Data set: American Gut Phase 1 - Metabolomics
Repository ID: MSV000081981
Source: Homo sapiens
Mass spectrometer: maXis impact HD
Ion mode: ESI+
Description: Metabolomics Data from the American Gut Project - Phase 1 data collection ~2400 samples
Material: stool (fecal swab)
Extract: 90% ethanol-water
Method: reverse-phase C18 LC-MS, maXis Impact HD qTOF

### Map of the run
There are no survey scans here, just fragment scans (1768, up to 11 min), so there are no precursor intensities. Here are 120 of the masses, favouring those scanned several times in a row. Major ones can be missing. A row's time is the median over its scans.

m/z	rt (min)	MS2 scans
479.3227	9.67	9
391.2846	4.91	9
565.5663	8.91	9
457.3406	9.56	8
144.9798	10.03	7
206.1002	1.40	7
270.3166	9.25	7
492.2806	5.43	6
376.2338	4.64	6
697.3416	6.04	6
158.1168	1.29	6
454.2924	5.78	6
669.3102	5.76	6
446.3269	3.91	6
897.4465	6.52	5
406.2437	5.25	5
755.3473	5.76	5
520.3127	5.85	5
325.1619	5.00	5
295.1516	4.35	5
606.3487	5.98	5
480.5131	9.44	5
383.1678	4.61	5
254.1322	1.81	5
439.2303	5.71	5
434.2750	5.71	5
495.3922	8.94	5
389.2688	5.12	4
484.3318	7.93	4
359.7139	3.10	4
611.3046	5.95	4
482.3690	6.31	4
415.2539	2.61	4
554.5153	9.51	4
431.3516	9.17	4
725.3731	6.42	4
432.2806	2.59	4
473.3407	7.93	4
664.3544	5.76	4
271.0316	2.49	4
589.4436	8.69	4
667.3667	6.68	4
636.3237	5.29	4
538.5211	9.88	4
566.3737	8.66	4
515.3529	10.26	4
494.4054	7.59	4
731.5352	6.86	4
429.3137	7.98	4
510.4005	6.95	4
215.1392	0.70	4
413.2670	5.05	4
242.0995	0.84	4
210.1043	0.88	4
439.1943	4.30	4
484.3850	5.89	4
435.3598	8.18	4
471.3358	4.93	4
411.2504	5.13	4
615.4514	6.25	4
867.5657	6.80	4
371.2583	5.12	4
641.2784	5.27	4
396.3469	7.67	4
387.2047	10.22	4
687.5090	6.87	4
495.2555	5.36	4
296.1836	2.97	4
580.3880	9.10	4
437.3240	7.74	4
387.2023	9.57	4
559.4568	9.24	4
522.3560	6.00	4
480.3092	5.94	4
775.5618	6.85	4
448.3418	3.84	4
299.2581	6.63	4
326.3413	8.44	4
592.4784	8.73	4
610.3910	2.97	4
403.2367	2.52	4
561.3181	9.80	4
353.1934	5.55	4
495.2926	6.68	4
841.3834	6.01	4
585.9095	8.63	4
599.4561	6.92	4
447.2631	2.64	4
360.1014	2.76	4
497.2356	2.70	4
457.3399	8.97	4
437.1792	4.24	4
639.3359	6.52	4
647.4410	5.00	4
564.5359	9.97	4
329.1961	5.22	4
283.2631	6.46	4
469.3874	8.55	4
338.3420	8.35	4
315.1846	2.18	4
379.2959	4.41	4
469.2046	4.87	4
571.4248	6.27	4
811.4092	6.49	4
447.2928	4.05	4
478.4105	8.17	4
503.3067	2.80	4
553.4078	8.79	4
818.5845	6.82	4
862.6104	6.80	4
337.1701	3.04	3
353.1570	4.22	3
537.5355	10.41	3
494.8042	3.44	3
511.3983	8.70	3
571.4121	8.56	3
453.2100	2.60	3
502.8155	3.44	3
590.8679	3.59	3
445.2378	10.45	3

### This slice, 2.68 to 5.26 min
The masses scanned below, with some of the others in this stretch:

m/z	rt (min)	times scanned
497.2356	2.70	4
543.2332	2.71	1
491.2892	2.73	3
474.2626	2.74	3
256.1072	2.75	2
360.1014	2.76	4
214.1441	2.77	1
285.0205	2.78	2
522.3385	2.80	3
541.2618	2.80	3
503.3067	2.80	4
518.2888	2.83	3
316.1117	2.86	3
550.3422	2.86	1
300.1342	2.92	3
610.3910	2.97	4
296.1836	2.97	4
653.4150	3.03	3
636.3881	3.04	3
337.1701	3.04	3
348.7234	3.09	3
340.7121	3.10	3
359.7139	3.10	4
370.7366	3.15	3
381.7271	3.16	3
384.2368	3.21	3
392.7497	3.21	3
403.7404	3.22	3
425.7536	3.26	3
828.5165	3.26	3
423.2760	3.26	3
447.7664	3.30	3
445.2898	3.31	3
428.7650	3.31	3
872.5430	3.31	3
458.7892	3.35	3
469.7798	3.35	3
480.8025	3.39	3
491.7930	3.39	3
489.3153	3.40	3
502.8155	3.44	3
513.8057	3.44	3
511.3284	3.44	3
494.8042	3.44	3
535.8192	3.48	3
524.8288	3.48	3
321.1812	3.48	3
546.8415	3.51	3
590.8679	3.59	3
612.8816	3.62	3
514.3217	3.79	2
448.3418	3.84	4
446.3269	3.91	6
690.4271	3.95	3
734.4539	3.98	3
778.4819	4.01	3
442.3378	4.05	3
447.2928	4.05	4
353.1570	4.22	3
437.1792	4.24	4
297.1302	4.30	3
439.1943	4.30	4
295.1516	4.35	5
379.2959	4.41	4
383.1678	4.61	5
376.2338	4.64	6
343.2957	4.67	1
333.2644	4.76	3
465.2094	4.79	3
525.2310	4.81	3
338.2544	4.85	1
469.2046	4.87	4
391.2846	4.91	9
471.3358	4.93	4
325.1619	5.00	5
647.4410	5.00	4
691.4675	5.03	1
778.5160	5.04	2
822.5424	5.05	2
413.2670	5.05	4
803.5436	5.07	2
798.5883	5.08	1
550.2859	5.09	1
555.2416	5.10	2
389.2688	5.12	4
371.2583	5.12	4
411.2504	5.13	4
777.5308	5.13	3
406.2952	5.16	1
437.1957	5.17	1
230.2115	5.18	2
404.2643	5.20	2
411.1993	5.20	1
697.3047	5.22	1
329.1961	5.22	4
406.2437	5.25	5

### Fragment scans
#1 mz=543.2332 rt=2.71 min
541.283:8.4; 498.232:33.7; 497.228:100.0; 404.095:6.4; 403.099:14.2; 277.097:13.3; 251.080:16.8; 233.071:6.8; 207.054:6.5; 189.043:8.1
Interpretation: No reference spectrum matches. Formula: undetermined. Precursor loses CH2O2 to 497.228.

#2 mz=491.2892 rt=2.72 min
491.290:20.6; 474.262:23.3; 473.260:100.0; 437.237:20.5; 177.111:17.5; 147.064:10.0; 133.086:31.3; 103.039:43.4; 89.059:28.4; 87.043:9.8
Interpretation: Ion formula probably C28H44O5P+. This spectrum alone may not be enough to confirm it.

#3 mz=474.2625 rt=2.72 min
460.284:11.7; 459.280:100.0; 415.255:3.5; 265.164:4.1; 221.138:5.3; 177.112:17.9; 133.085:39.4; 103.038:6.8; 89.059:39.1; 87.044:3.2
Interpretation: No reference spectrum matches. Formula: undetermined. Small ions: 103.038 C4H7O3+, 89.059 C4H9O2+. Commonly read as 89.059 (polyethylene glycol unit), though other structures fit.

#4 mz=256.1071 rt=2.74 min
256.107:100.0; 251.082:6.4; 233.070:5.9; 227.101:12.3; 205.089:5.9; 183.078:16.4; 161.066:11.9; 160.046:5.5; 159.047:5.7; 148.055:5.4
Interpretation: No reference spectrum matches. Formula: undetermined.

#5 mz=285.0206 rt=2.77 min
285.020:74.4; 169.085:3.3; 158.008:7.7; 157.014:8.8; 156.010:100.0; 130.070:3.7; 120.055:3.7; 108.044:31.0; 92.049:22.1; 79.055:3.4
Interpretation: [M+H]+ of C10H9ClN4O2S; a weak lead is Sulfaclozine, Nc1ccc(S(=O)(=O)Nc2cncc(Cl)n2)cc1 or something close to it. Class: Benzene and substituted derivatives. A better scan would help confirm this.
Fragment ions:
  m/z 92.049 C6H6N+
  m/z 108.044 C6H6NO+
  m/z 156.010 C6H6NO2S+
  m/z 285.020 C10H10ClN4O2S+ (precursor)

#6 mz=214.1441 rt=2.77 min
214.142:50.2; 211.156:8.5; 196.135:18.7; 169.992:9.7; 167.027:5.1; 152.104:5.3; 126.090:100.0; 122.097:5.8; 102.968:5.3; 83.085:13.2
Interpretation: C11H20NO3+; most likely C11H19NO3 as [M+H]+. No structure assigned. A better scan would help confirm this.
Fragment ions:
  m/z 83.085 C6H11+
  m/z 122.097 C8H12N+ (loss of C3H8O3)
  m/z 126.090 C7H12NO+ (loss of C4H8O2)
  m/z 214.142 C11H20NO3+ (precursor)

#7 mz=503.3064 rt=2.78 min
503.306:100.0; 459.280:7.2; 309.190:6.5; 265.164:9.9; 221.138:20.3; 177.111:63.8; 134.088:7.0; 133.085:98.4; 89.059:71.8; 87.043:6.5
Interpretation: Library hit: undecaethylene glycol; C22H46O12; [M+H]+; OCCOCCOCCOCCOCCOCCOCCOCCOCCOCCOCCO.
Fragment ions:
  m/z 87.043 C4H7O2+
  m/z 89.059 C4H9O2+ (*CCOCCO)
  m/z 221.138 C10H21O5+ (*CCOCCOCCOCCOCCO)
  m/z 265.164 C12H25O6+ (*CCOCCOCCOCCOCCOCCO)
  m/z 503.306 C22H47O12+ (precursor)

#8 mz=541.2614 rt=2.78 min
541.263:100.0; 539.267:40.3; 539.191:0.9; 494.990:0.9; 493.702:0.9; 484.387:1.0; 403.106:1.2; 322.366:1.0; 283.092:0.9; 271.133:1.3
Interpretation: Elutes with scan 7, and the two masses fit one molecule, C22H46O12, as [M+H]+ there and [M+K]+ here. The ion is then C22H46KO12+.

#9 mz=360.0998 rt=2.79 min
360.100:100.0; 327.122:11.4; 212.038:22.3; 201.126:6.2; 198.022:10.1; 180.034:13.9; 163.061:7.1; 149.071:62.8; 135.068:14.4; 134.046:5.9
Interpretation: Formula C17H17N3O4S, ion [M+H]+. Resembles Omeprazole sulfide 5-carboxylic acid (COc1ccc2[nH]c(SCc3ncc(C(=O)O)c(OC)c3C)nc2c1) but not peak for peak; possibly an isomer.
Fragment ions:
  m/z 149.071 C8H9N2O+
  m/z 163.061 C9H9NO2+•
  m/z 180.034 C8H8N2OS+•
  m/z 212.038 C12H8N2S+•
  m/z 327.122 C17H17N3O4+•
  m/z 360.100 C17H18N3O4S+ (precursor)

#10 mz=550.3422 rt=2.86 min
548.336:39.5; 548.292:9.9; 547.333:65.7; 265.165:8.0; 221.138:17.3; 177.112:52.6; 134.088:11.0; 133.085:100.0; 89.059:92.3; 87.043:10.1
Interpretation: C23H52NO13+; most likely C23H48O13 as [M+NH4]+. No structure assigned. Class: Organooxygen compounds.
Chance of each structure for C23H48O13 [M+NH4]+:
  OCCOCCOCCOCCOCCOCCOCCOCCOCCOCCOCCOCO (in silico): 0.06
  OCCOCCOCCOCCOCCOCCOCCOCCOCCOCCOCC(O)CO (in silico): 0.05
  none of these: 0.89
Fragment ions:
  m/z 87.043 C4H7O2+
  m/z 89.059 C4H9O2+
  m/z 221.138 C10H21O5+
  m/z 265.165 C12H25O6+

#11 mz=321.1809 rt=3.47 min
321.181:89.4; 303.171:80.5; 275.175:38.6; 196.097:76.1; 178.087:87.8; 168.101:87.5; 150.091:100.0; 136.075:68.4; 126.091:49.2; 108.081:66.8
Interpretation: C17H25N2O4+; most likely C17H24N2O4 as [M+H]+. No structure assigned.
Fragment ions:
  m/z 108.081 C7H10N+
  m/z 126.091 C7H12NO+
  m/z 136.075 C8H10NO+
  m/z 150.091 C9H12NO+
  m/z 168.101 C9H14NO2+
  m/z 196.097 C10H14NO3+
  m/z 275.175 C16H23N2O2+ (loss of CH2O2)
  m/z 321.181 C17H25N2O4+ (precursor)

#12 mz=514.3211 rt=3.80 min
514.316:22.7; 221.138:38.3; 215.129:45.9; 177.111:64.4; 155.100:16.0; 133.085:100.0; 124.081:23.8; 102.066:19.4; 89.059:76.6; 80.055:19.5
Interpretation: Composition C23H48NO11+; not identified further.
Fragment ions:
  m/z 89.059 C4H9O2+
  m/z 215.129 C14H17NO+•
  m/z 221.138 C10H21O5+
  m/z 514.316 C23H48NO11+ (precursor)

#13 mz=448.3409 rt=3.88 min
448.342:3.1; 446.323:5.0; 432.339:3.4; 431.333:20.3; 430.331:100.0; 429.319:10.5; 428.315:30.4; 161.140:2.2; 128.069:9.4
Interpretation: Composition C27H46NO4+; not identified further. Class: Steroids and steroid derivatives.
Fragment ions:
  m/z 128.069 C6H10NO2+
  m/z 430.331 C27H44NO3+ (loss of H2O)
  m/z 448.342 C27H46NO4+ (precursor)

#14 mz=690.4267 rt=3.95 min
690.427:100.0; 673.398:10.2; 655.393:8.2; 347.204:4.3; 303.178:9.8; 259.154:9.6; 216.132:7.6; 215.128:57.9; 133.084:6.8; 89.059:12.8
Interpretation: C31H64NO15+; most likely C31H60O15 as [M+NH4]+. No structure assigned.
Chance of each structure for C31H60O15 [M+NH4]+:
  O=C(O)CCCCCCCC(=O)OCCOCCOCCOCCOCCOCCOCCOCCOCCOCCOCCO (in silico): 0.19
  none of these: 0.81
Fragment ions:
  m/z 89.059 C4H9O2+
  m/z 215.128 C11H19O4+
  m/z 259.154 C13H23O5+
  m/z 303.178 C15H27O6+
  m/z 347.204 C17H31O7+
  m/z 673.398 C31H61O15+ (loss of NH3)
  m/z 690.427 C31H64NO15+ (precursor)

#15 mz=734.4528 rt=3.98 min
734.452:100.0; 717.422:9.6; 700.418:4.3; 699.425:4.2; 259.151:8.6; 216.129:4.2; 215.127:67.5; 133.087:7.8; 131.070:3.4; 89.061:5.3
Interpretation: C33H68NO16+; most likely C33H64O16 as [M+NH4]+. No structure assigned.
Chance of each structure for C33H64O16 [M+NH4]+:
  O=C(O)CCCCCCCC(=O)OCCOCCOCCOCCOCCOCCOCCOCCOCCOCCOCCOCCO (in silico): 0.19
  none of these: 0.81
Fragment ions:
  m/z 131.070 C6H11O3+
  m/z 215.127 C11H19O4+
  m/z 259.151 C13H23O5+
  m/z 717.422 C33H65O16+ (loss of NH3)
  m/z 734.452 C33H68NO16+ (precursor)

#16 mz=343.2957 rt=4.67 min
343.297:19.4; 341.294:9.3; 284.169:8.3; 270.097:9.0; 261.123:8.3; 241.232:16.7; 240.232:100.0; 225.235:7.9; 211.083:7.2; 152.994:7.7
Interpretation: Composition C19H39N2O3+; not identified further.
Fragment ions:
  m/z 240.232 C15H30NO+

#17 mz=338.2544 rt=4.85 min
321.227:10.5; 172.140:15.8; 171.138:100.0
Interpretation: Composition C16H36NO6+; not identified further. Another ion of the same compound would help confirm this.
Fragment ions:
  m/z 171.138 C10H19O2+
  m/z 321.227 C16H33O6+ (loss of NH3)

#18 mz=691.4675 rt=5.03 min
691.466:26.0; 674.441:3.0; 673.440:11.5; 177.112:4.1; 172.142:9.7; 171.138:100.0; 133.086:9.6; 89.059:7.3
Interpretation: [M+NH4]+ of C32H64O14, probably CCCCCCCC(=O)OCCOCCOCCOCCOCCOCCOCCOCCOCCOCCOCCOCCO. What was isolated is the M+1 isotope of that ion.

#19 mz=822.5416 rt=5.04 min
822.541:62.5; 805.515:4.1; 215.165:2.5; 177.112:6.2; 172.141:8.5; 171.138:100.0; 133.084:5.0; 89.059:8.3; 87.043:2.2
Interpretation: [M+NH4]+ of C38H76O17, probably CCCCCCCC(=O)OCCOCCOCCOCCOCCOCCOCCOCCOCCOCCOCCOCCOCCOCCOCCO. Class: Fatty Acyls.
Chance of each structure for C38H76O17 [M+NH4]+:
  CCCCCCCC(=O)OCCOCCOCCOCCOCCOCCOCCOCCOCCOCCOCCOCCOCCOCCOCCO: 0.71
  CCCCC(CC)C(=O)OCCOCCOCCOCCOCCOCCOCCOCCOCCOCCOCCOCCOCCOCCOCCO: 0.04
  none of these: 0.25
Fragment ions:
  m/z 89.059 C4H9O2+ (*CCOCCO)
  m/z 171.138 C10H19O2+ (*CCOC(=O)CCCCCCC)
  m/z 805.515 C38H77O17+ (loss of NH3)
  m/z 822.541 C38H80NO17+ (precursor)

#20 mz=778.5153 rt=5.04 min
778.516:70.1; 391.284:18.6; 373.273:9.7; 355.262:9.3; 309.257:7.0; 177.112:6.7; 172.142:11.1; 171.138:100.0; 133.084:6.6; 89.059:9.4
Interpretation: Tentatively CCCCCCCC(=O)OCCOCCOCCOCCOCCOCCOCCOCCOCCOCCOCCOCCOCCOCCO (C36H72O16, [M+NH4]+).
Chance of each structure for C36H72O16 [M+NH4]+:
  CCCCCCCC(=O)OCCOCCOCCOCCOCCOCCOCCOCCOCCOCCOCCOCCOCCOCCO: 0.69
  CCCCC(CC)C(=O)OCCOCCOCCOCCOCCOCCOCCOCCOCCOCCOCCOCCOCCOCCO: 0.04
  none of these: 0.27
Fragment ions:
  m/z 89.059 C4H9O2+
  m/z 171.138 C10H19O2+
  m/z 309.257 C23H33+
  m/z 355.262 C24H35O2+
  m/z 373.273 C24H37O3+
  m/z 391.284 C24H39O4+
  m/z 778.516 C36H76NO16+ (precursor)

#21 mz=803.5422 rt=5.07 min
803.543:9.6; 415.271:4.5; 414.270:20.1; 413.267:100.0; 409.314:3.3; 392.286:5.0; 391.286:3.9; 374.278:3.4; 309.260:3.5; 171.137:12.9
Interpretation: Composition C48H76NaO8+; not identified further. Class: Steroids and steroid derivatives.
Fragment ions:
  m/z 171.137 C10H19O2+
  m/z 413.267 C26H37O4+
  m/z 803.543 C48H76NaO8+ (precursor)

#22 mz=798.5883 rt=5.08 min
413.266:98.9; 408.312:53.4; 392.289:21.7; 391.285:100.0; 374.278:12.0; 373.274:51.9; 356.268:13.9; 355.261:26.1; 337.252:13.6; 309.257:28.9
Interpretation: Composition C48H80NO8+; not identified further. Another ion of the same compound would help confirm this.
Fragment ions:
  m/z 309.257 C23H33+
  m/z 337.252 C24H33O+
  m/z 355.261 C24H35O2+
  m/z 356.268 C24H36O2+•
  m/z 413.266 C26H37O4+

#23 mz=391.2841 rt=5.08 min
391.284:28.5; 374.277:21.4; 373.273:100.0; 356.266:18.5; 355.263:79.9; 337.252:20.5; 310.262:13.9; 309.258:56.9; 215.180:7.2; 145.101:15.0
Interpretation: C24H38O4, seen as [M+H]+. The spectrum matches 12-Ketolithocholic acid, CC(CCC(=O)O)C1CCC2C3CCC4CC(O)CCC4(C)C3CC(=O)C12C (MSI level 2). Compound class: Steroids and steroid derivatives.
Fragment ions:
  m/z 145.101 C11H13+
  m/z 215.180 C16H23+
  m/z 309.258 C23H33+
  m/z 337.252 C24H33O+ (loss of 3 H2O)
  m/z 355.263 C24H35O2+ (loss of 2 H2O)
  m/z 373.273 C24H37O3+ (loss of H2O)
  m/z 391.284 C24H39O4+ (precursor)

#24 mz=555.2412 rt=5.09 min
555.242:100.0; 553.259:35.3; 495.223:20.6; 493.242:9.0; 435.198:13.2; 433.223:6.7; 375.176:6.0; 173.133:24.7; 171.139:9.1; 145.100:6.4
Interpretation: Ion formula probably C25H40NaO12+. A better scan would help confirm this.

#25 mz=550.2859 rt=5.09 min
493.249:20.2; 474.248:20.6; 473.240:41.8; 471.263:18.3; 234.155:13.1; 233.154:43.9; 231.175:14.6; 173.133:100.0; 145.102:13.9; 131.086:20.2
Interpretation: Ion formula probably C25H44NO12+. A better scan would help confirm this.

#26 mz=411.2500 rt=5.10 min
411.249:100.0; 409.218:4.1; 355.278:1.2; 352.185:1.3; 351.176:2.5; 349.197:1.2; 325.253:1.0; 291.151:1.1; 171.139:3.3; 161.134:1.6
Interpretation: Ion formula probably C24H36NaO4+. A better scan would help confirm this.

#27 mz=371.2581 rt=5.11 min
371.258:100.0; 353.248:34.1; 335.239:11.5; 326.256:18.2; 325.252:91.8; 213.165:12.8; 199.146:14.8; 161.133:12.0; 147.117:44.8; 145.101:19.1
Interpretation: Composition C24H35O3+; not identified further. Class: Steroids and steroid derivatives.
Fragment ions:
  m/z 145.101 C11H13+
  m/z 147.117 C11H15+
  m/z 161.133 C12H17+
  m/z 199.146 C15H19+
  m/z 325.252 C23H33O+ (loss of CH2O2)
  m/z 353.248 C24H33O2+ (loss of H2O)
  m/z 371.258 C24H35O3+ (precursor)

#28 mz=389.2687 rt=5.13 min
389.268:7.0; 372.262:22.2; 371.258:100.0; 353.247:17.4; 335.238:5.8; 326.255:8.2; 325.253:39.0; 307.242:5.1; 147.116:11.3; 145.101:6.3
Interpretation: Composition C24H37O4+; not identified further. Class: Steroids and steroid derivatives.
Fragment ions:
  m/z 145.101 C11H13+
  m/z 147.116 C11H15+
  m/z 307.242 C23H31+
  m/z 325.253 C23H33O+ (loss of CH2O2 + H2O)
  m/z 353.247 C24H33O2+ (loss of 2 H2O)
  m/z 371.258 C24H35O3+ (loss of H2O)
  m/z 389.268 C24H37O4+ (precursor)

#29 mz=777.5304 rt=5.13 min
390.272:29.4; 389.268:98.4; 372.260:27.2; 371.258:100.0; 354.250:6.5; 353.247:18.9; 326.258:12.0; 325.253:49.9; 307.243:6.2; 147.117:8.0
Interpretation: Composition C48H73O8+; not identified further. Class: Steroids and steroid derivatives.
Fragment ions:
  m/z 147.117 C11H15+
  m/z 325.253 C23H33O+
  m/z 353.247 C24H33O2+
  m/z 371.258 C24H35O3+
  m/z 389.268 C24H37O4+

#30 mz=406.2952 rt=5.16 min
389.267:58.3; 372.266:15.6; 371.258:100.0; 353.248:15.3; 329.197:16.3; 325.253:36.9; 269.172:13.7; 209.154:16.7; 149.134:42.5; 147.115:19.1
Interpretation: Composition C24H40NO4+; not identified further. A better scan would help confirm this.
Chance of each structure for C24H36O4 [M+NH4]+:
  3,12-Diketocholanic acid, CC(CCC(=O)O)C1CCC2C3CCC4CC(=O)CCC4(C)C3CC(=O)C12C: 0.22
  3,7-Diketocholanic acid, CC(CCC(=O)O)C1CCC2C3C(=O)CC4CC(=O)CCC4(C)C3CCC12C: 0.06
  none of these: 0.72
Fragment ions:
  m/z 147.115 C11H15+
  m/z 269.172 C15H25O4+
  m/z 353.248 C24H33O2+ (loss of 2 H2O + NH3)
  m/z 371.258 C24H35O3+ (loss of H2O + NH3)
  m/z 372.266 C24H36O3+•
  m/z 389.267 C24H37O4+ (loss of NH3)

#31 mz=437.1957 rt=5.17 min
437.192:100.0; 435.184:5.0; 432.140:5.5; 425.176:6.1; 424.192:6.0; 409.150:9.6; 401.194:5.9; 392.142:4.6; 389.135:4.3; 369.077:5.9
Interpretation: Ion formula probably C24H30NaO6+. A better scan would help confirm this.

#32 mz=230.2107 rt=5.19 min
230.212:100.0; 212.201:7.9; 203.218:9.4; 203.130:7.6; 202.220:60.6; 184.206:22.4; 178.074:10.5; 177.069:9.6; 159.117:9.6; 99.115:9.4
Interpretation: Ion formula probably C13H28NO2+.

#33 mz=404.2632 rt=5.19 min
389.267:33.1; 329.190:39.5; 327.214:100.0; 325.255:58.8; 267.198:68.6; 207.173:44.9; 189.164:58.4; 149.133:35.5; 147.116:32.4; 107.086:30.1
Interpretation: Composition C20H38NO7+; not identified further.

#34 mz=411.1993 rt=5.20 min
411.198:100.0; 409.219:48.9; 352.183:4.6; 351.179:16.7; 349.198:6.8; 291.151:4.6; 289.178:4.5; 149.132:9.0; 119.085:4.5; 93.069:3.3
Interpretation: C19H32NaO8+; most likely C19H32O8 as [M+Na]+. No structure assigned.

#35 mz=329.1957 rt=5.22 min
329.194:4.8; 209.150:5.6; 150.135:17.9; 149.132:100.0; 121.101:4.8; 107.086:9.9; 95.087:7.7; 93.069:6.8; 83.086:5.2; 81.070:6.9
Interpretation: C17H29O6+; most likely C17H28O6 as [M+H]+. No structure assigned. Class: Carboxylic acids and derivatives.
Fragment ions:
  m/z 81.070 C6H9+
  m/z 83.086 C6H11+
  m/z 93.069 C7H9+
  m/z 107.086 C8H11+
  m/z 121.101 C9H13+
  m/z 149.132 C11H17+
  m/z 329.194 C17H29O6+ (precursor)

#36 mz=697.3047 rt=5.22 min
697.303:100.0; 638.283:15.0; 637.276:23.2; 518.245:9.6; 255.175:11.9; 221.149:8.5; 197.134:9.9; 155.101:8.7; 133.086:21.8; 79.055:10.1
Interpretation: Ion formula probably C32H50NaO15+. A better scan would help confirm this.

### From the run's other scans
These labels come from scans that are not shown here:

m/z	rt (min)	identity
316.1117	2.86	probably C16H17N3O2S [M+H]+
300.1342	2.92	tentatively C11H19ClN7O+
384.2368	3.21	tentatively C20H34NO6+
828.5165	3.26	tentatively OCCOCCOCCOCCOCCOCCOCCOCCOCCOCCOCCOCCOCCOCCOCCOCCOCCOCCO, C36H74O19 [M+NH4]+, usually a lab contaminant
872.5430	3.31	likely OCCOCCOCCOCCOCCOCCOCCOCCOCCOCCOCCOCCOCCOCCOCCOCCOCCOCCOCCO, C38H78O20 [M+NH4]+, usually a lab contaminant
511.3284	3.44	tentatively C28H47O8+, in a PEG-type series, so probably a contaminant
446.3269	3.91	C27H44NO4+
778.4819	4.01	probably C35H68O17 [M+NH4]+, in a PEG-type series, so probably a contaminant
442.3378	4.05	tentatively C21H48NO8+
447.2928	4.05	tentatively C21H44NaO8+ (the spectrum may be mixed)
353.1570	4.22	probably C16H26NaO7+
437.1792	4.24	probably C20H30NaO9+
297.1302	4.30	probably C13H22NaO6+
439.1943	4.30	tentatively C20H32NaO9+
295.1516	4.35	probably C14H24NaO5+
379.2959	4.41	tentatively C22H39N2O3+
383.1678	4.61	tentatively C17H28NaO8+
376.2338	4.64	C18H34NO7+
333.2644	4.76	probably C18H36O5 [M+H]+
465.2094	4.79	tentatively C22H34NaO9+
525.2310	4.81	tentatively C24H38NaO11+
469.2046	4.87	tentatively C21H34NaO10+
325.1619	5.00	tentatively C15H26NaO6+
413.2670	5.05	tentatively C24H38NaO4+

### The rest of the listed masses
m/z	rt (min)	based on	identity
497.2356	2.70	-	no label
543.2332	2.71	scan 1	no label
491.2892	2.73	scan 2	tentatively C28H44O5P+
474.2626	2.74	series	probably an ethoxylated polymer, in a series 44.026 Da apart in neutral mass
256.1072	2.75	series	probably an ethoxylated polymer, in a series 44.026 Da apart in neutral mass
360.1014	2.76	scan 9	tentatively Omeprazole sulfide 5-carboxylic acid or an isomer, C17H17N3O4S [M+H]+
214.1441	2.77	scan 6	probably C11H19NO3 [M+H]+
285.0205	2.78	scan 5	tentatively Sulfaclozine or an isomer, C10H9ClN4O2S [M+H]+, often an added standard
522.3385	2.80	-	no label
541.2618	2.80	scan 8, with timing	probably [M+K]+ of the molecule that gives 503.3067 (putatively undecaethylene glycol), usually a lab contaminant
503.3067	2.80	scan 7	putatively undecaethylene glycol, C22H46O12 [M+H]+, usually a lab contaminant
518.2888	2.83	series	probably an ethoxylated polymer, in a series 44.026 Da apart in neutral mass
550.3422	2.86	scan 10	probably C23H48O13 [M+NH4]+
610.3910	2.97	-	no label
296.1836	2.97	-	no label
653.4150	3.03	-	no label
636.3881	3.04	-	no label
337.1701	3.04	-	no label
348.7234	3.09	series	probably an ethoxylated polymer, in a series 44.026 Da apart in neutral mass
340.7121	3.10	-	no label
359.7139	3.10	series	probably an ethoxylated polymer, in a series 44.026 Da apart in neutral mass
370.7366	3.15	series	probably an ethoxylated polymer, in a series 44.026 Da apart in neutral mass
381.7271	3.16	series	probably an ethoxylated polymer, in a series 44.026 Da apart in neutral mass
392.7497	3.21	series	probably an ethoxylated polymer, in a series 44.026 Da apart in neutral mass
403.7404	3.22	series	probably an ethoxylated polymer, in a series 44.026 Da apart in neutral mass
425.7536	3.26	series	probably an ethoxylated polymer, in a series 44.026 Da apart in neutral mass
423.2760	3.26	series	probably an ethoxylated polymer, in a series 44.026 Da apart in neutral mass
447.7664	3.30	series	probably an ethoxylated polymer, in a series 44.026 Da apart in neutral mass
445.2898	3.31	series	probably an ethoxylated polymer, in a series 44.026 Da apart in neutral mass
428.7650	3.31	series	probably an ethoxylated polymer, in a series 44.026 Da apart in neutral mass
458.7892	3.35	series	probably an ethoxylated polymer, in a series 44.026 Da apart in neutral mass
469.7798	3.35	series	probably an ethoxylated polymer, in a series 44.026 Da apart in neutral mass
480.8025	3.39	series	probably an ethoxylated polymer, in a series 44.026 Da apart in neutral mass
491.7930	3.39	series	probably an ethoxylated polymer, in a series 44.026 Da apart in neutral mass
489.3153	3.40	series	probably an ethoxylated polymer, in a series 44.026 Da apart in neutral mass
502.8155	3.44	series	probably an ethoxylated polymer, in a series 44.026 Da apart in neutral mass
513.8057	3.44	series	probably an ethoxylated polymer, in a series 44.026 Da apart in neutral mass
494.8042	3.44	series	probably an ethoxylated polymer, in a series 44.026 Da apart in neutral mass
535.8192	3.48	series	probably an ethoxylated polymer, in a series 44.026 Da apart in neutral mass
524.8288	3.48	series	probably an ethoxylated polymer, in a series 44.026 Da apart in neutral mass
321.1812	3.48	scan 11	probably C17H24N2O4 [M+H]+
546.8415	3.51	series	probably an ethoxylated polymer, in a series 44.026 Da apart in neutral mass
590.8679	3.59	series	probably an ethoxylated polymer, in a series 44.026 Da apart in neutral mass
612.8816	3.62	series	probably an ethoxylated polymer, in a series 44.026 Da apart in neutral mass
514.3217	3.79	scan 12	C23H48NO11+
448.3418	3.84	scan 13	C27H46NO4+
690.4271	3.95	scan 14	probably C31H60O15 [M+NH4]+, in a PEG-type series, so probably a contaminant
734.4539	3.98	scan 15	probably C33H64O16 [M+NH4]+, in a PEG-type series, so probably a contaminant
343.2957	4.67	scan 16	C19H39N2O3+
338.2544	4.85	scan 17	probably C16H36NO6+
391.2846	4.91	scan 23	putatively 12-Ketolithocholic acid, C24H38O4 [M+H]+
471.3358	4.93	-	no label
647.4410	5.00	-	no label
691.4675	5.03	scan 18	perhaps an isotope peak of C32H68NO14+
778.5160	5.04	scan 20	tentatively CCCCCCCC(=O)OCCOCCOCCOCCOCCOCCOCCOCCOCCOCCOCCOCCOCCOCCO, C36H72O16 [M+NH4]+, usually a lab contaminant
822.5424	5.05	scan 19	likely CCCCCCCC(=O)OCCOCCOCCOCCOCCOCCOCCOCCOCCOCCOCCOCCOCCOCCOCCO, C38H76O17 [M+NH4]+, usually a lab contaminant
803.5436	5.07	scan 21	C48H76NaO8+
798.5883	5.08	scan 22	probably C48H80NO8+
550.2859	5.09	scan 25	tentatively C25H44NO12+
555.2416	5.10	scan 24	tentatively C25H40NaO12+
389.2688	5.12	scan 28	C24H37O4+
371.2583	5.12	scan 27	C24H35O3+
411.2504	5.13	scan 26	tentatively C24H36NaO4+
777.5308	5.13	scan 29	C48H73O8+
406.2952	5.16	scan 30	probably C24H40NO4+
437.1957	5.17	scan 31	tentatively C24H30NaO6+
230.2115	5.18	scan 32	tentatively C13H28NO2+
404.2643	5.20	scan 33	probably C20H38NO7+
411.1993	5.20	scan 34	probably C19H32O8 [M+Na]+
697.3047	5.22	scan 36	tentatively C32H50NaO15+
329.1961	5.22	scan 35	probably C17H28O6 [M+H]+
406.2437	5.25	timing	probably [M+NH4]+ of the molecule that gives 411.1993 (C19H32O8)

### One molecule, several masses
- At 2.80 min, 2 masses probably come from one molecule, putatively undecaethylene glycol (C22H46O12), usually a lab contaminant: 503.3067 [M+H]+ and 541.2618 [M+K]+.
- At 5.20 min, 2 masses probably come from one molecule, C19H32O8: 411.1993 [M+Na]+ and 406.2437 [M+NH4]+.